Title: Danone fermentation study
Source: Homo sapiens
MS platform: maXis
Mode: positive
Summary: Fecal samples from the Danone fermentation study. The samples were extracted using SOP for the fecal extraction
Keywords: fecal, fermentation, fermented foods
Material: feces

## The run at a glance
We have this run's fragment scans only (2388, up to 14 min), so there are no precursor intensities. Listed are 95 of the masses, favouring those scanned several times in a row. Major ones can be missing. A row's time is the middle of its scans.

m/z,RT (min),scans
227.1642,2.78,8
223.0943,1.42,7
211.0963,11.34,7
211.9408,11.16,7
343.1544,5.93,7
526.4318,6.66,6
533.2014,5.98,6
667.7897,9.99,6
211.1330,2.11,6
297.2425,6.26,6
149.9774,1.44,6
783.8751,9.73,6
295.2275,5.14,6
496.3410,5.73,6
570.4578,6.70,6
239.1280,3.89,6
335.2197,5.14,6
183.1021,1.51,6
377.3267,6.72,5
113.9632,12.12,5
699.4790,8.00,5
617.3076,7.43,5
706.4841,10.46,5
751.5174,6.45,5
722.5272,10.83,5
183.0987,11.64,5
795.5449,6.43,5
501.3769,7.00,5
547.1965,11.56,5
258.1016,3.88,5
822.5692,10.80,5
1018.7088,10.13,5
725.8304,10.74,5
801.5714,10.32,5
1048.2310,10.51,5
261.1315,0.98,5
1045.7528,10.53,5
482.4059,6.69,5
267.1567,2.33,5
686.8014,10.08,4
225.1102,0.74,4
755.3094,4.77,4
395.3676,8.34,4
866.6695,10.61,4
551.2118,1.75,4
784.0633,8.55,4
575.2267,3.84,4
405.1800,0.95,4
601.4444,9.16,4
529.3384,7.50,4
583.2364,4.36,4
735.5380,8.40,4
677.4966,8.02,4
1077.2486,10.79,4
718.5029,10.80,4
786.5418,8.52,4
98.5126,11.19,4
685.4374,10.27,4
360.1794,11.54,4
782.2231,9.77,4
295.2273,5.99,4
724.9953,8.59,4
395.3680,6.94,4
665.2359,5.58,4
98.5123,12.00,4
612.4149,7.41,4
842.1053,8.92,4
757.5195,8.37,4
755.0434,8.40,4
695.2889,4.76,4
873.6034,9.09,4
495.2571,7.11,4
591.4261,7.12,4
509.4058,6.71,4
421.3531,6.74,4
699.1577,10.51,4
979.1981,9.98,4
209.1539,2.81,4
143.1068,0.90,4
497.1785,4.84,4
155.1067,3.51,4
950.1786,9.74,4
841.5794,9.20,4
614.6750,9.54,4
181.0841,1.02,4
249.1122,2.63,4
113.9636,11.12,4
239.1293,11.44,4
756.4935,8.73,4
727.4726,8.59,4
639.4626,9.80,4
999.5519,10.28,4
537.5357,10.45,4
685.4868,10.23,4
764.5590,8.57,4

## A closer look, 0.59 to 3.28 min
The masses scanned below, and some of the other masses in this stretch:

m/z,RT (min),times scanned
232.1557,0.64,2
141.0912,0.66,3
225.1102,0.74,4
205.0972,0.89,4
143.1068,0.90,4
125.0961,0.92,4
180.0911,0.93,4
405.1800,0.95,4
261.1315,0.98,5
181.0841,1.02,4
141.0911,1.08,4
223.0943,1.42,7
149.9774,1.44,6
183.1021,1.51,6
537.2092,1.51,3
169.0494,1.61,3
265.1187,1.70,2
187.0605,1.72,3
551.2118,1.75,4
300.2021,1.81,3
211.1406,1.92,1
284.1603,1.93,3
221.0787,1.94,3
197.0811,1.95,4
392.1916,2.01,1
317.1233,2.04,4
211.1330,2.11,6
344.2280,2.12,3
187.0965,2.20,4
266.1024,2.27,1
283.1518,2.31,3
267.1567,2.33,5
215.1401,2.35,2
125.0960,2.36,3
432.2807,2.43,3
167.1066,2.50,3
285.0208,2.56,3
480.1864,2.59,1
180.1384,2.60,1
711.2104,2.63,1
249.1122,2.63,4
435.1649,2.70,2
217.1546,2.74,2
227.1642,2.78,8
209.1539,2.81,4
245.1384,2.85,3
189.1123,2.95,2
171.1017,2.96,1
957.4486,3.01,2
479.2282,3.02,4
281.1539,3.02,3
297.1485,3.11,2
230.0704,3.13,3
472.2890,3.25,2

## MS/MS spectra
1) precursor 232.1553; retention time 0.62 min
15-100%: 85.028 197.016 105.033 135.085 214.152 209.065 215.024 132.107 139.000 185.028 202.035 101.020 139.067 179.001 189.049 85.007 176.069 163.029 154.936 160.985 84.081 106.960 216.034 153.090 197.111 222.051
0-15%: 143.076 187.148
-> By mass alone: 85.028 C4H5O2+, 84.081 C5H10N+. Often a marker: 84.081 (lysine or pipecolate immonium); isomers are possible.

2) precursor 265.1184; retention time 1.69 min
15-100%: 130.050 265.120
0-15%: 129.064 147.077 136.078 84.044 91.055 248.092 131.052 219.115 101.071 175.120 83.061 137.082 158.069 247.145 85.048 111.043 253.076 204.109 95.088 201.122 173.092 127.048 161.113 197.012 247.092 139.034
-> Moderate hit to Phenylacetylglutamine, NC(=O)CCC(NC(=O)Cc1ccccc1)C(=O)O; C13H16N2O4 as [M+H]+. The formula is firmer than the structure. Belongs to Organic acids and derivatives / Carboxylic acids and derivatives.
Peaks: 265.120: C13H17N2O4+ (precursor) | 248.092: C13H14NO4+ (NH3 lost) | 147.077: C5H11N2O3+ | 130.050: C5H8NO3+ | 101.071: C4H9N2O+ | 91.055: C7H7+ | 84.044: C4H6NO+ | 83.061: C4H7N2+

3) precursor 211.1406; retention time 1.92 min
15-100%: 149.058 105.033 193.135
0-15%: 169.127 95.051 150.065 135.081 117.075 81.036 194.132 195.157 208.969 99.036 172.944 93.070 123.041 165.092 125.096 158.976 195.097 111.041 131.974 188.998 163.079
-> No annotation.

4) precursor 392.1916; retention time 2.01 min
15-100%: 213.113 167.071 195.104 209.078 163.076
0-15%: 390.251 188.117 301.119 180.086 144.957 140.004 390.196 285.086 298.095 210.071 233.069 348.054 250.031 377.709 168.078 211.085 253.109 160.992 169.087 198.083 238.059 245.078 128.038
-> Ion formula probably C17H30NO9+.

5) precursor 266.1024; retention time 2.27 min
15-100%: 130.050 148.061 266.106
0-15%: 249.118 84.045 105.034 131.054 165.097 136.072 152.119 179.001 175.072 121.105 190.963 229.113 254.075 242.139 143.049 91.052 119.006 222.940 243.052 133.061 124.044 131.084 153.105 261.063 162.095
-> [M+H]+ of C13H15NO5; a weak lead is N-Phenylacetylglutamic acid, O=C(O)CCC(NC(=O)Cc1ccccc1)C(=O)O or something close to it. Confidence 0.58. Likely class: Carboxylic acids and derivatives.
Peaks: 148.061: C5H10NO4+ | 143.049: C10H7O+ | 130.050: C5H8NO3+ | 105.034: C7H5O+ | 84.045: C4H6NO+
Ranked candidates for C13H15NO5 [M+H]+: 42% N-Phenylacetylglutamic acid, O=C(O)CCC(NC(=O)Cc1ccccc1)C(=O)O | 58% not listed

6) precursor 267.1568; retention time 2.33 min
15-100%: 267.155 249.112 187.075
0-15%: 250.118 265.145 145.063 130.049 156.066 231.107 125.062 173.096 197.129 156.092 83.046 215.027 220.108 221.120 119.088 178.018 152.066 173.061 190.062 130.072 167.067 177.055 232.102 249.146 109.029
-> Neutral losses: H2O to 249.146.

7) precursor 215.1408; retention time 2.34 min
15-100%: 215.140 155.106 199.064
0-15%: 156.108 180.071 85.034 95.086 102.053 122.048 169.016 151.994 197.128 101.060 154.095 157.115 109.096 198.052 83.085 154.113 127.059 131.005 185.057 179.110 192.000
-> By mass alone: 101.060 C5H9O2+, 95.086 C7H11+, 83.085 C6H11+.

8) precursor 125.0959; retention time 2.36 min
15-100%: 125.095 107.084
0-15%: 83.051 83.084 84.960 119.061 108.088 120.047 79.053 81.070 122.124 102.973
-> Composition C8H13O+; not identified further. This scan alone may not settle the call.

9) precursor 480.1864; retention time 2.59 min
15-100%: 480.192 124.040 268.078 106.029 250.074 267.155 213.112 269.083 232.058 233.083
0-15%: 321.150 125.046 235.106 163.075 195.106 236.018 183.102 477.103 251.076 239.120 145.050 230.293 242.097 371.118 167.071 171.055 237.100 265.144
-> By mass alone: 167.071 C9H11O3+, 124.040 C6H6NO2+.

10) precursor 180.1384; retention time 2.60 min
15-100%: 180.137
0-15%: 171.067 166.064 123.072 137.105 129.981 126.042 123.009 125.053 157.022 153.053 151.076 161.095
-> Ion formula probably C11H18NO+. This scan alone may not settle the call.

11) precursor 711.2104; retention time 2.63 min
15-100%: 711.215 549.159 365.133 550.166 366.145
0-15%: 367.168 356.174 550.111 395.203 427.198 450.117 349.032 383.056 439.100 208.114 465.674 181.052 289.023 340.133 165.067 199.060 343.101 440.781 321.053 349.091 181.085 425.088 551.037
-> Composition C30H40NaO18+; not identified further. Confidence 0.90.
Peaks: 711.215: C30H40NaO18+ (precursor) | 549.159: C24H30NaO13+ | 450.117: C21H22O11+• | 439.100: C21H20NaO9+ | 427.198: C21H31O9+ | 425.088: C13H22NaO14+ | 395.203: C19H32NaO7+ | 365.133: C29H17+ | 356.174: C23H25NaO2+• | 199.060: C9H11O5+ | 181.085: C10H13O3+

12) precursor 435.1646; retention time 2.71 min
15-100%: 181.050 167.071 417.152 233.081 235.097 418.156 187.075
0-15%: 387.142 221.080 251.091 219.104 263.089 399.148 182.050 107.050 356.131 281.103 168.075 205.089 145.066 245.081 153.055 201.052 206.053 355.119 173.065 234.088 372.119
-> Ion C22H27O9+, likely [M+H]+ of C22H26O9; structure open. Confidence 0.97. Likely class: Furanoid lignans.
Peaks: 417.152: C22H25O8+ (H2O lost) | 387.142: C21H23O7+ (CH4O2 lost) | 355.119: C20H19O6+ | 281.103: C14H17O6+ | 251.091: C13H15O5+ | 245.081: C14H13O4+ | 235.097: C13H15O4+ | 233.081: C13H13O4+ | 221.080: C12H13O4+ | 187.075: C12H11O2+ | 181.050: C9H9O4+ | 167.071: C9H11O3+ | 153.055: C8H9O3+ | 145.066: C10H9O+
Ranked candidates for C22H26O9 [M+H]+: 45% Ciwujiatone, COc1cc(C(=O)C2COC(c3cc(OC)c(O)c(OC)c3)C2CO)cc(OC)c1O | 3% COc1cc(C2OCC3C2COC3(O)c2cc(OC)c(O)c(OC)c2)cc(OC)c1O (in silico) | 52% not listed

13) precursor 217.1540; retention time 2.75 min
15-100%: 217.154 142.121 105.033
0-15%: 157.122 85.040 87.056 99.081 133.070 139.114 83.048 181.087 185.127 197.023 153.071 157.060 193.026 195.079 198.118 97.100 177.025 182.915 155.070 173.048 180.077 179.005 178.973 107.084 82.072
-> Ion formula probably C10H21N2O3+. This scan alone may not settle the call.

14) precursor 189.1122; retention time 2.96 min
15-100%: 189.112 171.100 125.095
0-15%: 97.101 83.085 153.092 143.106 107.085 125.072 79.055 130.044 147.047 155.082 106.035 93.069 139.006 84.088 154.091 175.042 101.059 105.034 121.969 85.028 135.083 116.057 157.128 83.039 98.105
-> C9H16O4, seen as [M+H]+. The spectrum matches Azelaic acid, C(=O)(O)CCCCCCCC(=O)O (MSI level 2). Lipid shorthand: FA 9:1;O2. (Lipids and lipid-like molecules / Fatty Acyls).
Peaks: 189.112: C9H17O4+ (precursor) | 143.106: C8H15O2+ (CH2O2 lost) | 125.095: C8H13O+ (CH2O2 + H2O lost) | 107.085: C8H11+ | 97.101: C7H13+ (C2H4O4 lost) | 83.085: C6H11+

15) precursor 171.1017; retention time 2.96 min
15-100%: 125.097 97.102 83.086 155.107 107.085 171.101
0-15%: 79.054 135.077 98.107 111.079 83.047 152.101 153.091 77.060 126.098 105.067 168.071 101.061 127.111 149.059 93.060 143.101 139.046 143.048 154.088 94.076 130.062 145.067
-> Comes out with scan 14, and together they fit one molecule, C9H16O4, as [M+H]+ there and [M+H-H2O]+ here. That would make the ion C9H15O3+.
Peaks: 171.101: C9H15O3+ (precursor) | 153.091: C9H13O2+ (H2O lost) | 125.097: C8H13O+ (CH2O2 lost) | 107.085: C8H11+ (CH2O2 + H2O lost) | 97.102: C7H13+ (C2H2O3 lost) | 83.086: C6H11+ (C3H4O3 lost) | 79.054: C6H7+ (C3H8O3 lost) | 77.060: C3H9O2+ (C6H6O lost)

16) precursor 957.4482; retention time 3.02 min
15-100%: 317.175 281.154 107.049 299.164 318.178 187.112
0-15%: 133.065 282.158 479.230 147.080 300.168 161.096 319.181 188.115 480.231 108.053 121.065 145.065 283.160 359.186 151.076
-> Composition C50H69O18+; not identified further. Confidence 0.94.
Peaks: 479.230: C25H35O9+ | 317.175: C19H25O4+ | 299.164: C19H23O3+ | 281.154: C19H21O2+ | 187.112: C13H15O+ | 147.080: C10H11O+ | 133.065: C9H9O+ | 107.049: C7H7O+

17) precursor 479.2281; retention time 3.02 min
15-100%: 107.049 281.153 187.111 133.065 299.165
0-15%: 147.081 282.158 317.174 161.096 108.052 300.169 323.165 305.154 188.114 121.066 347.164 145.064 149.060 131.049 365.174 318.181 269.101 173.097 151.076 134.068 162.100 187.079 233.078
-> [M+H]+ of C25H34O9; a weak lead is OCC1OC(OC(CCc2ccc(O)cc2)CC(O)CCc2ccc(O)cc2)C(O)C(O)C1O or something close to it. Confidence 0.52. Likely class: Diarylheptanoids.
Peaks: 347.164: C23H23O3+ | 317.174: C19H25O4+ | 299.165: C19H23O3+ | 281.153: C19H21O2+ | 187.111: C13H15O+ | 161.096: C11H13O+ | 147.081: C10H11O+ | 133.065: C9H9O+ | 121.066: C8H9O+ | 107.049: C7H7O+
Ranked candidates for C25H34O9 [M+H]+: 32% OCC1OC(OC(CCc2ccc(O)cc2)CC(O)CCc2ccc(O)cc2)C(O)C(O)C1O | 4% OCC1OC(OC(CCc2ccc(O)cc2)C(O)CCCc2ccc(O)cc2)C(O)C(O)C1O | 64% not listed

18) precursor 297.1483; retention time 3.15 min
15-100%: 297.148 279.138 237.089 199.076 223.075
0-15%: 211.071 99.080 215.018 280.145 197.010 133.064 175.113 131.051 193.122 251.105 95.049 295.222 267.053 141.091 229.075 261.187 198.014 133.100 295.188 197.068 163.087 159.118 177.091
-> Composition C19H21O3+; not identified further. Confidence 0.99.
Peaks: 297.148: C19H21O3+ (precursor) | 280.145: C19H20O2+• | 279.138: C19H19O2+ (H2O lost) | 223.075: C15H11O2+ (C4H10O lost) | 199.076: C13H11O2+ (C6H10O lost) | 193.122: C12H17O2+ | 177.091: C11H13O2+ | 159.118: C12H15+ | 141.091: C8H13O2+ | 99.080: C6H11O+ | 95.049: C6H7O+
Ranked candidates for C19H20O3 [M+H]+: 26% Cryptotanshinone, CC1COC2=C1C(=O)C(=O)c1c2ccc2c1CCCC2(C)C | 74% not listed

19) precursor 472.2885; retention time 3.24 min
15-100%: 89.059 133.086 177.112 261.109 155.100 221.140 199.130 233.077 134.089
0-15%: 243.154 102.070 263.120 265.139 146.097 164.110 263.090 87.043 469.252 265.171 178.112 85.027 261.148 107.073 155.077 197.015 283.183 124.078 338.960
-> Composition C24H42NO8+; not identified further. This scan alone may not settle the call. Confidence 0.91.
Peaks: 221.140: C13H19NO2+• | 177.112: C8H17O4+ | 146.097: C10H12N+ | 133.086: C6H13O3+ | 89.059: C4H9O2+ | 87.043: C4H7O2+

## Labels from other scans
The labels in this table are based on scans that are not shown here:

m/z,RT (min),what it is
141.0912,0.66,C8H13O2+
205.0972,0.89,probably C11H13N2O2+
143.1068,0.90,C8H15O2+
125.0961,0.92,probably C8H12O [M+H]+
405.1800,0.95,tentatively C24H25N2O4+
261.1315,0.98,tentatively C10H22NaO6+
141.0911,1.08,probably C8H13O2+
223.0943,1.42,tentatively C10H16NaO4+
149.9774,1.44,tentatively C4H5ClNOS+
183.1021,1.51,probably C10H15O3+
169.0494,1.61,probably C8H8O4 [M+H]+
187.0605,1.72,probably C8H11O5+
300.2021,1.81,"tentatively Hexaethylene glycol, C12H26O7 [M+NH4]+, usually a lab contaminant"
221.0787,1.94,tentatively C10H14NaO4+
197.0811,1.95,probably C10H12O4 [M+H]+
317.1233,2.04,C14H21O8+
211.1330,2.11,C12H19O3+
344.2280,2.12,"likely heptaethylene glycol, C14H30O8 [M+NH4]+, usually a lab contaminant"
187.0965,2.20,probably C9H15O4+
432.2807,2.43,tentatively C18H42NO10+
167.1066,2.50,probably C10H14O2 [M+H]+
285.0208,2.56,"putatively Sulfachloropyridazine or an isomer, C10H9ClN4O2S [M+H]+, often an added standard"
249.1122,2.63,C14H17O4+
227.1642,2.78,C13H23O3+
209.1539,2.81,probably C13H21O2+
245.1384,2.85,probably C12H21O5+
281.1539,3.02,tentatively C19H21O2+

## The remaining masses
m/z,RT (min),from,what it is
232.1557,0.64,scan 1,unlabelled
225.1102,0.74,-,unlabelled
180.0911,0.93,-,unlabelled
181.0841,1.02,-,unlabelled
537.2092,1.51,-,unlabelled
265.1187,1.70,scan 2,"tentatively Phenylacetylglutamine or an isomer, C13H16N2O4 [M+H]+"
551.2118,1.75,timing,probably [2M+Na]+ of the molecule that gives 265.1187 (tentatively Phenylacetylglutamine or an isomer)
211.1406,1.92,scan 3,unlabelled
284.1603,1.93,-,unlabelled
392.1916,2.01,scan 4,tentatively C17H30NO9+
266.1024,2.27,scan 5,"tentatively N-Phenylacetylglutamic acid or an isomer, C13H15NO5 [M+H]+"
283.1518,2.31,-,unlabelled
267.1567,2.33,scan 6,unlabelled
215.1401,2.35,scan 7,unlabelled
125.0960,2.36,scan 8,probably C8H13O+
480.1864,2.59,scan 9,unlabelled
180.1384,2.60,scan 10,tentatively C11H18NO+
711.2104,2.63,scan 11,C30H40NaO18+
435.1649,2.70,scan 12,probably C22H26O9 [M+H]+
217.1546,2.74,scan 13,tentatively C10H21N2O3+
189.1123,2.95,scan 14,"putatively Azelaic acid, C9H16O4 [M+H]+"
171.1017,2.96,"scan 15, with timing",probably [M+H-H2O]+ of the molecule that gives 189.1123 (putatively Azelaic acid)
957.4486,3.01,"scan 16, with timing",probably [2M+H]+ of the molecule that gives 479.2282 (C25H34O9)
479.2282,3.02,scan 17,"tentatively OCC1OC(OC(CCc2ccc(O)cc2)CC(O)CCc2ccc(O)cc2)C(O)C(O)C1O or an isomer, C25H34O9 [M+H]+"
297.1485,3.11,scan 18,C19H21O3+
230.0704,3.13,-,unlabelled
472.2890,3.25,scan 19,"probably C24H42NO8+, in a PEG-type series, so probably a contaminant"

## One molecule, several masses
- At 1.70 min, 2 masses probably come from one molecule, tentatively Phenylacetylglutamine or an isomer (C13H16N2O4): 265.1187 [M+H]+ and 551.2118 [2M+Na]+.
- At 2.95 min, 2 masses probably come from one molecule, putatively Azelaic acid (C9H16O4): 189.1123 [M+H]+ and 171.1017 [M+H-H2O]+.
- At 3.02 min, 2 masses probably come from one molecule, tentatively OCC1OC(OC(CCc2ccc(O)cc2)CC(O)CCc2ccc(O)cc2)C(O)C(O)C1O or an isomer (C25H34O9): 479.2282 [M+H]+ and 957.4486 [2M+H]+.